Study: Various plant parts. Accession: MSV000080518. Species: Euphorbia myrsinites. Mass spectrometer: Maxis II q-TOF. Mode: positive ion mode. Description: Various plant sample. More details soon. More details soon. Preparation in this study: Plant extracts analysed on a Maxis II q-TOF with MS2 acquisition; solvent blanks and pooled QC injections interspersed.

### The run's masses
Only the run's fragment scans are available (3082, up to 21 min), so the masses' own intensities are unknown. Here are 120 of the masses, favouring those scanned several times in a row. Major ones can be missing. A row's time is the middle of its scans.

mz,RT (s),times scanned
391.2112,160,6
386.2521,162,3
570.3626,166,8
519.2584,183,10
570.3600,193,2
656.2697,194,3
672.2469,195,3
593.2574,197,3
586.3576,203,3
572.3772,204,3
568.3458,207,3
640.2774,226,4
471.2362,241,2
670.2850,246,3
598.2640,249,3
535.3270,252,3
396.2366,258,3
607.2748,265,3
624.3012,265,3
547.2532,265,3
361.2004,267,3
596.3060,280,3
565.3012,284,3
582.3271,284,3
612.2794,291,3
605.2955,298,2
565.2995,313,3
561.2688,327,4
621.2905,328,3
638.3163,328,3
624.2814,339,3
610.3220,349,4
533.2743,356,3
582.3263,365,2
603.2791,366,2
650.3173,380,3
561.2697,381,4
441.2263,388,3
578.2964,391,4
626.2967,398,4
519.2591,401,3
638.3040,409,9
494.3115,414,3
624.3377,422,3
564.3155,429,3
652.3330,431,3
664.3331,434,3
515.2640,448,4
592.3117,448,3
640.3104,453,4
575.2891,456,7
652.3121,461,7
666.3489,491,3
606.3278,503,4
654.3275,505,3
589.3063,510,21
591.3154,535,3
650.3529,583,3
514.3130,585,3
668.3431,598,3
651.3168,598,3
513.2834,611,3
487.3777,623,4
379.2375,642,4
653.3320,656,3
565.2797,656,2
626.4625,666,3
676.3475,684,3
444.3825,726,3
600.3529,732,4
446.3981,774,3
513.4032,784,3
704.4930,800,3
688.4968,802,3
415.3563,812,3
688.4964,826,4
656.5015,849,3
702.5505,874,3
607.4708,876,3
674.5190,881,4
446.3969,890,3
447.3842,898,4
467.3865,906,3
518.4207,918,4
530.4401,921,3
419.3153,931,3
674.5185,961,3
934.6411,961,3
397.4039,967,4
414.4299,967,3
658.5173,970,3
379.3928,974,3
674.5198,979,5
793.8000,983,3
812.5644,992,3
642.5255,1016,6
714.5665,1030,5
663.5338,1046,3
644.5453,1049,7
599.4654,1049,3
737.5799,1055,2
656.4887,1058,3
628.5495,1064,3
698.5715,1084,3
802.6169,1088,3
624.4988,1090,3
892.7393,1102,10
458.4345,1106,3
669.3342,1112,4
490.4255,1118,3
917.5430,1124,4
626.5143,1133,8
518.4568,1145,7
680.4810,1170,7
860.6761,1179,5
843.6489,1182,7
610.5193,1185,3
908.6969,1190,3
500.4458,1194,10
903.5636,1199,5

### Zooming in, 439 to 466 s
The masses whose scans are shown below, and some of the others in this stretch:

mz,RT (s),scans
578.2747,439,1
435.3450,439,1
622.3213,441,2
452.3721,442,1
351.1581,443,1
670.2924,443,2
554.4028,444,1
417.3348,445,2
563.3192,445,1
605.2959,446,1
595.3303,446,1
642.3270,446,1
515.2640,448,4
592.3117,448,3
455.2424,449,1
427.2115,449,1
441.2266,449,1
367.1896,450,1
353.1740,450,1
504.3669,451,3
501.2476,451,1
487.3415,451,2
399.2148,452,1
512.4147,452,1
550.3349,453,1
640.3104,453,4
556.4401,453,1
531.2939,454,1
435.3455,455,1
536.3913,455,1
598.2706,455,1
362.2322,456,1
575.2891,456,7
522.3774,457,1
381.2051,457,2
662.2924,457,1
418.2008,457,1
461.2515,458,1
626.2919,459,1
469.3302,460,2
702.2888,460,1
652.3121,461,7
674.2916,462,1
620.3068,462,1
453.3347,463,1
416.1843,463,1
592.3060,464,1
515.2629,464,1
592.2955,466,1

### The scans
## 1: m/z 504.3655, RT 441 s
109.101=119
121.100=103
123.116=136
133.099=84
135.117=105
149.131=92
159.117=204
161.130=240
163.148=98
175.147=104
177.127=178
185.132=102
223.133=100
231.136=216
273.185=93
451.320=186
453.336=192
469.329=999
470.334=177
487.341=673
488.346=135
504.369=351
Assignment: Ion C30H50NO5+, likely [M+NH4]+ of C30H46O5; structure open.
Fragment ions: 109.101 C8H13+; 123.116 C9H15+; 135.117 C10H15+; 159.117 C12H15+; 163.148 C12H19+; 175.147 C13H19+; 177.127 C12H17O+; 185.132 C14H17+; 223.133 C13H19O3+; 231.136 C15H19O2+; 273.185 C18H25O2+; 451.320 C30H43O3+ loss of 2 H2O + NH3; 469.329 C30H45O4+ loss of H2O + NH3; 487.341 C30H47O5+ loss of NH3; 504.369 precursor

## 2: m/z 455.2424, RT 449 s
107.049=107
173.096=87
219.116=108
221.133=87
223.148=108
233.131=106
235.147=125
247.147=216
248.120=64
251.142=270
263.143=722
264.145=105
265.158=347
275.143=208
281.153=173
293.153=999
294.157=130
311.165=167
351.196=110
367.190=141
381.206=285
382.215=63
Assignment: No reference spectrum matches. Formula candidates: C28H31N4O2+ 0.20. By mass alone: 107.049 C7H7O+.

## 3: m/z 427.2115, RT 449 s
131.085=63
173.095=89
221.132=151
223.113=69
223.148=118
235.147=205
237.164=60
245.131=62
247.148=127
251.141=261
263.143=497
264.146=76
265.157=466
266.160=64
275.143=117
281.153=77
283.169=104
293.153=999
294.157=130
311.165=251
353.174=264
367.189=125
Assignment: Composition C25H31O6+; not identified further.
Fragment ions: 131.085 C10H11+; 173.095 C12H13O+; 221.132 C17H17+; 223.148 C17H19+; 235.147 C18H19+; 237.164 C18H21+; 245.131 C19H17+; 247.148 C19H19+; 251.141 C18H19O+; 263.143 C19H19O+; 265.157 C19H21O+; 275.143 C20H19O+; 281.153 C19H21O2+; 283.169 C19H23O2+; 293.153 C20H21O2+; 353.174 C22H25O4+ loss of C3H6O2; 367.189 C23H27O4+ loss of C2H4O2

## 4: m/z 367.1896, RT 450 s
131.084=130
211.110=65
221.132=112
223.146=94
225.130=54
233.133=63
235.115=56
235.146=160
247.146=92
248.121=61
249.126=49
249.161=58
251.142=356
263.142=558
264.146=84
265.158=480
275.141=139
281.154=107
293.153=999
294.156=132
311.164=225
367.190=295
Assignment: Composition C23H27O4+; not identified further.
Fragment ions: 131.084 C10H11+; 211.110 C15H15O+; 221.132 C17H17+; 223.146 C17H19+; 233.133 C18H17+; 235.146 C18H19+; 247.146 C19H19+; 249.126 C18H17O+; 249.161 C19H21+; 251.142 C18H19O+; 263.142 C19H19O+; 265.158 C19H21O+; 275.141 C20H19O+ loss of C3H8O3; 293.153 C20H21O2+ loss of C3H6O2; 311.164 C20H23O3+ loss of C3H4O; 367.190 precursor

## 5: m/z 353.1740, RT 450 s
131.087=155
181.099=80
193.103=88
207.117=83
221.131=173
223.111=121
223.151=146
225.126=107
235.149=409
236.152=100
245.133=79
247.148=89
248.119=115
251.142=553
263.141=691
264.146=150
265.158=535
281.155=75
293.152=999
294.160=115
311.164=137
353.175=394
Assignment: Composition C22H25O4+; not identified further.
Fragment ions: 181.099 C14H13+; 221.131 C17H17+; 223.111 C16H15O+; 225.126 C16H17O+; 245.133 C19H17+; 247.148 C19H19+; 248.119 C18H16O+•; 251.142 C18H19O+; 263.141 C19H19O+ loss of C3H6O3; 265.158 C19H21O+ loss of C3H4O3; 293.152 C20H21O2+ loss of C2H4O2; 294.160 C20H22O2+•; 311.164 C20H23O3+ loss of C2H2O; 353.175 precursor

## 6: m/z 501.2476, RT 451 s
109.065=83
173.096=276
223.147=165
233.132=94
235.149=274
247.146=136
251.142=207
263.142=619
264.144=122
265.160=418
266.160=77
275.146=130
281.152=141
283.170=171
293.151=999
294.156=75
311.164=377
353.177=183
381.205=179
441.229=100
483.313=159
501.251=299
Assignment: Composition C28H37O8+; not identified further.
Fragment ions: 109.065 C7H9O+; 173.096 C12H13O+; 223.147 C17H19+; 233.132 C18H17+; 247.146 C19H19+; 251.142 C18H19O+; 263.142 C19H19O+; 275.146 C13H23O6+; 281.152 C19H21O2+; 293.151 C20H21O2+; 311.164 C20H23O3+; 381.205 C24H29O4+; 501.251 precursor

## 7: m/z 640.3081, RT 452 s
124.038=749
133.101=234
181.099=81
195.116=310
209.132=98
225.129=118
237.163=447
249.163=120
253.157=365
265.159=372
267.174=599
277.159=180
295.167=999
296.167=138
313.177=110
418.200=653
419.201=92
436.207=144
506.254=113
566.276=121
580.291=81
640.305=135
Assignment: Ion C35H46NO10+, likely [M+H]+ of C35H45NO10; structure open.
Fragment ions: 124.038 C6H6NO2+; 195.116 C15H15+; 209.132 C16H17+; 237.163 C18H21+; 249.163 C19H21+; 253.157 C18H21O+; 267.174 C19H23O+; 277.159 C20H21O+; 295.167 C20H23O2+; 313.177 C20H25O3+; 418.200 C26H28NO4+; 506.254 C30H36NO6+; 580.291 C33H42NO8+ loss of C2H4O2; 640.305 precursor

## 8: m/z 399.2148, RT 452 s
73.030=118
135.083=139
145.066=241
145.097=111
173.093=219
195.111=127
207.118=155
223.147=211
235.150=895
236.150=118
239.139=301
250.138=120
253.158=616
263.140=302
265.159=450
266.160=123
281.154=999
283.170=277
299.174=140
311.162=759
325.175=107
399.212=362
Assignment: Tentative composition C24H31O5+.

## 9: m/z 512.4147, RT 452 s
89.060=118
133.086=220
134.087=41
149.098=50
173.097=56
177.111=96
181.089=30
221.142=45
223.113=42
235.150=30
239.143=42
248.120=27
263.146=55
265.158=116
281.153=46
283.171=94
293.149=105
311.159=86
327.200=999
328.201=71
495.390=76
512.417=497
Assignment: Ion C26H58NO8+, likely [M+NH4]+ of C26H54O8; structure open.
Fragment ions: 89.060 C4H9O2+; 177.111 C8H17O4+; 327.200 C14H31O8+; 495.390 C26H55O8+ loss of NH3; 512.417 precursor
Ranked candidates for C26H54O8 [M+NH4]+: 0.18 Dodecylheptaglycol, CCCCCCCCCCCCOCCOCCOCCOCCOCCOCCOCCO; 0.07 CCCCCCCCCCC(C)OCCOCCOCCOCCOCCOCCOCCO (in silico); 0.06 CCCCCCCC(CCCC)OCCOCCOCCOCCOCCOCCOCCO; 0.69 none of these

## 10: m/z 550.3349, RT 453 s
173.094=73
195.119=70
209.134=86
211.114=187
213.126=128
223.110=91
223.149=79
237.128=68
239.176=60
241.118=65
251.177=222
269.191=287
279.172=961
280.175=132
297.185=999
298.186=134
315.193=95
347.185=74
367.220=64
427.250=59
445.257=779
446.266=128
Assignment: Ion C30H48NO8+, likely [M+NH4]+ of C30H44O8; structure open.
Fragment ions: 213.126 C15H17O+; 223.110 C16H15O+; 237.128 C17H17O+; 251.177 C19H23+; 279.172 C20H23O+; 297.185 C20H25O2+; 315.193 C20H27O3+; 347.185 C20H27O5+; 445.257 C26H37O6+; 446.266 C29H36NO3+
Ranked candidates for C30H44O8 [M+NH4]+: 0.07 Caseargrewiin a, C=CC(=C)CCC1(C)C(C)CC(OC)C23C(=CC(OC(=O)CC(C)C)CC12)C(OC(C)=O)OC3OC(C)=O; 0.06 C=CC(C)=CCC1(C)C(C)CC(O)C23C(=CC(OC(=O)CCCCC)CC12)C(OC(C)=O)OC3OC(C)=O; 0.87 none of these

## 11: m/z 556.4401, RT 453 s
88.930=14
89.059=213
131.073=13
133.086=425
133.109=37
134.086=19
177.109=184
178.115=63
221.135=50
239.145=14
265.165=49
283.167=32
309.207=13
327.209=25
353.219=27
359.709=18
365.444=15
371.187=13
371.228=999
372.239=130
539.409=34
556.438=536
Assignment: Ion C28H62NO9+, likely [M+NH4]+ of C28H58O9; structure open.
Fragment ions: 89.059 C4H9O2+; 371.228 C16H35O9+; 556.438 precursor
Ranked candidates for C28H58O9 [M+NH4]+: 0.52 Octaethylene glycol monododecyl ether, CCCCCCCCCCCCOCCOCCOCCOCCOCCOCCOCCOCCO; 0.04 CCCCCCCCCCC(C)OCCOCCOCCOCCOCCOCCOCCOCCO (in silico); 0.03 CCCCCCCCCC(CC)OCCOCCOCCOCCOCCOCCOCCOCCO (in silico); 0.41 none of these

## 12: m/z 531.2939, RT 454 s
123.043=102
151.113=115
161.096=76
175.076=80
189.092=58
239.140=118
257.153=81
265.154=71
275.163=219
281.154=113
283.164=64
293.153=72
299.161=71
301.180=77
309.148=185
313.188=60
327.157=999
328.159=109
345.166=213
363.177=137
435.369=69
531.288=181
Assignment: Composition C30H43O8+; not identified further.
Fragment ions: 123.043 C7H7O2+; 161.096 C11H13O+; 257.153 C17H21O2+; 275.163 C17H23O3+; 281.154 C19H21O2+; 293.153 C20H21O2+; 299.161 C19H23O3+; 301.180 C19H25O3+; 309.148 C20H21O3+; 327.157 C20H23O4+; 363.177 C20H27O6+; 531.288 precursor

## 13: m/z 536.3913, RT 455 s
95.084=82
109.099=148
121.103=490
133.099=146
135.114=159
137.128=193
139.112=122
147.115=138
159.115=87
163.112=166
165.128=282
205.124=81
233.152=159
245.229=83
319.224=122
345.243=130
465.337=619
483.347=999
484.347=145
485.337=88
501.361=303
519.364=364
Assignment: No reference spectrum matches. No confident formula. Precursor loses NH3 to 519.364. By mass alone: 163.112 C11H15O+, 159.115 C12H15+, 139.112 C9H15O+.

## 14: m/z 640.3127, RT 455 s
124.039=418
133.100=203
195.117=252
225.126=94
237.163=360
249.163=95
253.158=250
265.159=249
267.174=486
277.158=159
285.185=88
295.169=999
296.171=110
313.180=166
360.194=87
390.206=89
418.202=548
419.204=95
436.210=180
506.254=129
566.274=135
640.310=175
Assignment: Ion C35H46NO10+, likely [M+H]+ of C35H45NO10; structure open.
Fragment ions: 124.039 C6H6NO2+; 195.117 C15H15+; 225.126 C16H17O+; 237.163 C18H21+; 249.163 C19H21+; 253.158 C18H21O+; 265.159 C19H21O+; 267.174 C19H23O+; 277.158 C20H21O+; 285.185 C19H25O2+; 295.169 C20H23O2+; 313.180 C20H25O3+; 360.194 C24H26NO2+; 390.206 C25H28NO3+; 436.210 C26H30NO5+; 506.254 C30H36NO6+; 566.274 C32H40NO8+ loss of C3H6O2; 640.310 precursor

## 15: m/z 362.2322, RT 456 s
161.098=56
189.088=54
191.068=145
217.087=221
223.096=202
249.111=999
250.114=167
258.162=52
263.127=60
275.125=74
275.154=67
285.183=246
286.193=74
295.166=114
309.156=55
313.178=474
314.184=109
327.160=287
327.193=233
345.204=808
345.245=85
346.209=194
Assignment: Ion C21H32NO4+, likely [M+NH4]+ of C21H28O4; structure open.
Fragment ions: 223.096 C12H15O4+; 249.111 C14H17O4+; 263.127 C15H19O4+ loss of C6H13N; 285.183 C19H25O2+ loss of C2H7NO2; 313.178 C20H25O3+; 327.193 C21H27O3+ loss of H2O + NH3; 345.204 C21H29O4+ loss of NH3

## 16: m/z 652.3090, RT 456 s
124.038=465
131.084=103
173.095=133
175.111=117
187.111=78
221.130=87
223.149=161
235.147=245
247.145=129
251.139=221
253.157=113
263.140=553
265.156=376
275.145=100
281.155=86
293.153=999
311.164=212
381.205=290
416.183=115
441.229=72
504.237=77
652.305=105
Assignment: [M+H]+ of C36H45NO10; a weak lead is C=C(C)C1C=CC(OC(=O)c2cccnc2)C23COC(C)(C(=O)C4(OC(C)=O)CC(C)C(OC(=O)CCC)C4C2OC(=O)CCC)C13 or something close to it. Likely class: Carboxylic acids and derivatives.
Fragment ions: 124.038 C6H6NO2+; 131.084 C10H11+; 173.095 C12H13O+; 175.111 C12H15O+; 187.111 C13H15O+; 221.130 C17H17+; 235.147 C18H19+; 253.157 C18H21O+; 263.140 C19H19O+; 265.156 C19H21O+; 293.153 C20H21O2+; 311.164 C20H23O3+; 381.205 C24H29O4+; 416.183 C26H26NO4+; 504.237 C30H34NO6+; 652.305 precursor
Ranked candidates for C36H45NO10 [M+H]+: 0.14 C=C(C)C1C=CC(OC(=O)c2cccnc2)C23COC(C)(C(=O)C4(OC(C)=O)CC(C)C(OC(=O)CCC)C4C2OC(=O)CCC)C13; 0.86 none of these

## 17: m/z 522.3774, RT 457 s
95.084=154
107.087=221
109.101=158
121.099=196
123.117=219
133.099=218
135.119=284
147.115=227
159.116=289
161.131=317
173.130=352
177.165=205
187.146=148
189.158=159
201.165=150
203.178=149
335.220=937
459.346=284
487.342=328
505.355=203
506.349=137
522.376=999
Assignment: Tentative composition C30H52NO6+.

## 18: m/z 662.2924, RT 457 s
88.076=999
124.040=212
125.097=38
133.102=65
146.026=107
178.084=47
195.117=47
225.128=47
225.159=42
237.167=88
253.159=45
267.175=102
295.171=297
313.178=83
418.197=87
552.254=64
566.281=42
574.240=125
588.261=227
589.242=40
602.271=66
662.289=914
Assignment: Comes out with scan 7, and the two masses fit one molecule, C35H45NO10, as [M+H]+ there and [M+Na]+ here. The ion is then C35H45NNaO10+.
Fragment ions: 88.076 C4H10NO+; 178.084 C8H13NNaO2+; 253.159 C18H21O+; 602.271 C33H41NNaO8+ loss of C2H4O2; 662.289 precursor

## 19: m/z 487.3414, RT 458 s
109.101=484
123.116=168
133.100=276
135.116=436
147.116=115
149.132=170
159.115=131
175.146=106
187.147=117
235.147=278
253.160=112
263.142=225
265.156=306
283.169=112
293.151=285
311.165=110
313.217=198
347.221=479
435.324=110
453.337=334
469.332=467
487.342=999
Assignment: Composition C30H47O5+; not identified further.
Fragment ions: 109.101 C8H13+; 123.116 C9H15+; 135.116 C10H15+; 147.116 C11H15+; 187.147 C14H19+; 235.147 C18H19+; 263.142 C19H19O+; 265.156 C19H21O+; 283.169 C19H23O2+; 313.217 C21H29O2+; 347.221 C21H31O4+; 469.332 C30H45O4+ loss of H2O; 487.342 precursor

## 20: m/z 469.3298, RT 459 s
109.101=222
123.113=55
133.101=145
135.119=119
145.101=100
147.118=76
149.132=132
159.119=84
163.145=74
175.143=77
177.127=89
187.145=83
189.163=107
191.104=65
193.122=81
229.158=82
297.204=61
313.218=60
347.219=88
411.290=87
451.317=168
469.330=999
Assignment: Composition C30H45O4+; not identified further.
Fragment ions: 109.101 C8H13+; 145.101 C11H13+; 177.127 C12H17O+; 189.163 C14H21+; 193.122 C12H17O2+; 229.158 C16H21O+; 297.204 C17H29O4+; 347.219 C21H31O4+; 411.290 C27H39O3+ loss of C3H6O; 451.317 C30H43O3+ loss of H2O; 469.330 precursor

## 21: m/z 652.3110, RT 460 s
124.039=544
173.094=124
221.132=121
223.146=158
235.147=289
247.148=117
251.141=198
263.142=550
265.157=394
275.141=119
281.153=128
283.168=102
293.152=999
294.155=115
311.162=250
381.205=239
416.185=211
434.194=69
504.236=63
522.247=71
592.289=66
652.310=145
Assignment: [M+H]+ of C36H45NO10; a weak lead is C=C(C)C1C=CC(OC(=O)c2cccnc2)C23COC(C)(C(=O)C4(OC(C)=O)CC(C)C(OC(=O)CCC)C4C2OC(=O)CCC)C13 or something close to it.
Fragment ions: 124.039 C6H6NO2+; 173.094 C12H13O+; 221.132 C17H17+; 223.146 C17H19+; 235.147 C18H19+; 247.148 C19H19+; 251.141 C18H19O+; 263.142 C19H19O+; 265.157 C19H21O+; 275.141 C20H19O+; 281.153 C19H21O2+; 283.168 C19H23O2+; 293.152 C20H21O2+; 311.162 C20H23O3+; 381.205 C24H29O4+; 416.185 C26H26NO4+; 434.194 C26H28NO5+; 504.236 C30H34NO6+; 522.247 C30H36NO7+; 592.289 C34H42NO8+ loss of C2H4O2; 652.310 precursor
Ranked candidates for C36H45NO10 [M+H]+: 0.14 C=C(C)C1C=CC(OC(=O)c2cccnc2)C23COC(C)(C(=O)C4(OC(C)=O)CC(C)C(OC(=O)CCC)C4C2OC(=O)CCC)C13; 0.86 none of these

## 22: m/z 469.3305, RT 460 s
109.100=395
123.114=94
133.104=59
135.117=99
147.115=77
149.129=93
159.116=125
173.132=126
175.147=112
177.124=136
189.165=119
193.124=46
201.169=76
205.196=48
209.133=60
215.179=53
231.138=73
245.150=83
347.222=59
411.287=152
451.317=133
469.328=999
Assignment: Composition C30H45O4+; not identified further.
Fragment ions: 109.100 C8H13+; 135.117 C10H15+; 147.115 C11H15+; 159.116 C12H15+; 173.132 C13H17+; 175.147 C13H19+; 215.179 C16H23+; 231.138 C15H19O2+; 347.222 C21H31O4+; 411.287 C27H39O3+ loss of C3H6O; 451.317 C30H43O3+ loss of H2O; 469.328 precursor

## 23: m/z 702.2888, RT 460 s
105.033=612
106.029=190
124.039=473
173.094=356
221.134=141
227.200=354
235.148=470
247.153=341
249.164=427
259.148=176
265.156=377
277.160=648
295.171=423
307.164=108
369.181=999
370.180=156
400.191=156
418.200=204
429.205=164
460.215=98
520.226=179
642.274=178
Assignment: Likely C=C(C)C1C=CC(OC(=O)c2ccccc2)C23COC(C)(C(OC(=O)c4cccnc4)C4(OC(C)=O)CC(C)C(OC(C)=O)C4C2OC(C)=O)C13 (C39H43NO11, [M+H]+).
Fragment ions: 105.033 C7H5O+ benzoyl; 124.039 C6H6NO2+ (piece *OC(=O)c1cccnc1); 227.200 C14H27O2+; 235.148 C18H19+; 247.153 C12H23O5+; 249.164 C19H21+; 259.148 C20H19+; 265.156 C19H21O+; 369.181 C26H25O2+; 370.180 C25H24NO2+; 400.191 C26H26NO3+; 418.200 C26H28NO4+; 429.205 C28H29O4+; 460.215 C21H34NO10+; 520.226 C37H30NO2+
Ranked candidates for C39H43NO11 [M+H]+: 0.84 C=C(C)C1C=CC(OC(=O)c2ccccc2)C23COC(C)(C(OC(=O)c4cccnc4)C4(OC(C)=O)CC(C)C(OC(C)=O)C4C2OC(C)=O)C13; 0.16 none of these

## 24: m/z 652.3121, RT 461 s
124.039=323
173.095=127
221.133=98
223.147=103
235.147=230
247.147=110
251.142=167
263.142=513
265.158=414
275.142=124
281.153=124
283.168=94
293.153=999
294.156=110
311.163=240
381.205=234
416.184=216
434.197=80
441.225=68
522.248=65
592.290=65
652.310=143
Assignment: [M+H]+ of C36H45NO10; a weak lead is C=C(C)C1C=CC(OC(=O)c2cccnc2)C23COC(C)(C(=O)C4(OC(C)=O)CC(C)C(OC(=O)CCC)C4C2OC(=O)CCC)C13 or something close to it. Likely class: Carboxylic acids and derivatives.
Fragment ions: 124.039 C6H6NO2+; 173.095 C12H13O+; 223.147 C17H19+; 235.147 C18H19+; 247.147 C19H19+; 251.142 C18H19O+; 263.142 C19H19O+; 265.158 C19H21O+; 275.142 C20H19O+; 281.153 C19H21O2+; 283.168 C19H23O2+; 293.153 C20H21O2+; 311.163 C20H23O3+; 381.205 C24H29O4+; 416.184 C26H26NO4+; 434.197 C26H28NO5+; 441.225 C26H33O6+; 522.248 C30H36NO7+; 592.290 C34H42NO8+ loss of C2H4O2; 652.310 precursor
Ranked candidates for C36H45NO10 [M+H]+: 0.14 C=C(C)C1C=CC(OC(=O)c2cccnc2)C23COC(C)(C(=O)C4(OC(C)=O)CC(C)C(OC(=O)CCC)C4C2OC(=O)CCC)C13; 0.86 none of these

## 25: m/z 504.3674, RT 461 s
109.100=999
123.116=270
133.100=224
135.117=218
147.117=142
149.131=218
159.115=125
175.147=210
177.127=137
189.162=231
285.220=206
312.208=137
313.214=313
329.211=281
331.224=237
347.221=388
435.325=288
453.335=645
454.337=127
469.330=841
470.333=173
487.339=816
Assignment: Ion C30H50NO5+, likely [M+NH4]+ of C30H46O5; structure open.
Fragment ions: 109.100 C8H13+; 123.116 C9H15+; 135.117 C10H15+; 147.117 C11H15+; 175.147 C13H19+; 177.127 C12H17O+; 189.162 C14H21+; 285.220 C20H29O+; 312.208 C21H28O2+•; 313.214 C21H29O2+; 329.211 C21H29O3+; 331.224 C21H31O3+; 347.221 C21H31O4+; 469.330 C30H45O4+ loss of H2O + NH3; 487.339 C30H47O5+ loss of NH3

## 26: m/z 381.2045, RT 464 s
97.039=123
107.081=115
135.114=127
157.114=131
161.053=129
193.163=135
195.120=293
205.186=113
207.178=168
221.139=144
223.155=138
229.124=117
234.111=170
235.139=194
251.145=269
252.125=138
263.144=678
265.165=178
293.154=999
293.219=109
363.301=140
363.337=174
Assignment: Tentative composition C24H29O4+. A better scan would help confirm this.

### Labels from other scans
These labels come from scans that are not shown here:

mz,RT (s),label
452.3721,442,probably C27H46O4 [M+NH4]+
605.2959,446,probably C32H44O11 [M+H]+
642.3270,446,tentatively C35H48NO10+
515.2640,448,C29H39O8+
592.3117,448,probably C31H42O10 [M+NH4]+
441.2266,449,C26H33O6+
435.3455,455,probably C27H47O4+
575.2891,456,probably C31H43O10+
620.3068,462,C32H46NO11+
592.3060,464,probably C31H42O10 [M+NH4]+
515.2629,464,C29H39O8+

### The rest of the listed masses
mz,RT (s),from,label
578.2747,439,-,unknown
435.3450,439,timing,probably [M+H]+ of the molecule that gives 452.3721 (C27H46O4)
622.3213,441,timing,probably [M+NH4]+ of the molecule that gives 605.2959 (C32H44O11)
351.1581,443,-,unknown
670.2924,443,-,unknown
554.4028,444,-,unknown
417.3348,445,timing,probably [M+H-H2O]+ of the molecule that gives 452.3721 (C27H46O4)
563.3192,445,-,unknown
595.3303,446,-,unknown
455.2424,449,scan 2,unknown
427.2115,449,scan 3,C25H31O6+
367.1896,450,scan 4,C23H27O4+
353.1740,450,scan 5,C22H25O4+
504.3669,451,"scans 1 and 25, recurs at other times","probably C30H46O5 [M+NH4]+ (perhaps background, or a peak's tail)"
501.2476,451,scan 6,C28H37O8+
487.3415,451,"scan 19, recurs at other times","C30H47O5+ (perhaps background, or a peak's tail)"
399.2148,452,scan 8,tentatively C24H31O5+
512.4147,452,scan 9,probably C26H54O8 [M+NH4]+
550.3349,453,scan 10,probably C30H44O8 [M+NH4]+
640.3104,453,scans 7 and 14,probably C35H45NO10 [M+H]+
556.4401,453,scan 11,probably C28H58O9 [M+NH4]+
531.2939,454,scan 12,C30H43O8+
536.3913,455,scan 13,unknown
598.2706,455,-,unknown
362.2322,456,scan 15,probably C21H28O4 [M+NH4]+
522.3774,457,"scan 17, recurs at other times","tentatively C30H52NO6+ (perhaps background, or a peak's tail)"
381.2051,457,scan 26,tentatively C24H29O4+
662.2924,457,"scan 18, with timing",probably [M+Na]+ of the molecule that gives 640.3104 (C35H45NO10)
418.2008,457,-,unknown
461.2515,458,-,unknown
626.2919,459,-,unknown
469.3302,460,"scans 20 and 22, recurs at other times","C30H45O4+ (perhaps background, or a peak's tail)"
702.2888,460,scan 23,"likely C=C(C)C1C=CC(OC(=O)c2ccccc2)C23COC(C)(C(OC(=O)c4cccnc4)C4(OC(C)=O)CC(C)C(OC(C)=O)C4C2OC(C)=O)C13, C39H43NO11 [M+H]+"
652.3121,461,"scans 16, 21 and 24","tentatively C=C(C)C1C=CC(OC(=O)c2cccnc2)C23COC(C)(C(=O)C4(OC(C)=O)CC(C)C(OC(=O)CCC)C4C2OC(=O)CCC)C13 or an isomer, C36H45NO10 [M+H]+"
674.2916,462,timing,probably [M+Na]+ of the molecule that gives 652.3121 (C36H45NO10)
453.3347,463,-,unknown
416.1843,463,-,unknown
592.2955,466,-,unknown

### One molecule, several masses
- At 442 s, 3 masses probably come from one molecule, C27H46O4: 452.3721 [M+NH4]+, 435.3450 [M+H]+ and 417.3348 [M+H-H2O]+.
- At 446 s, 2 masses probably come from one molecule, C32H44O11: 605.2959 [M+H]+ and 622.3213 [M+NH4]+.
- At 453 s, 2 masses probably come from one molecule, C35H45NO10: 640.3104 [M+H]+ and 662.2924 [M+Na]+.
- At 461 s, 2 masses probably come from one molecule, tentatively C=C(C)C1C=CC(OC(=O)c2cccnc2)C23COC(C)(C(=O)C4(OC(C)=O)CC(C)C(OC(=O)CCC)C4C2OC(=O)CCC)C13 or an isomer (C36H45NO10): 652.3121 [M+H]+ and 674.2916 [M+Na]+.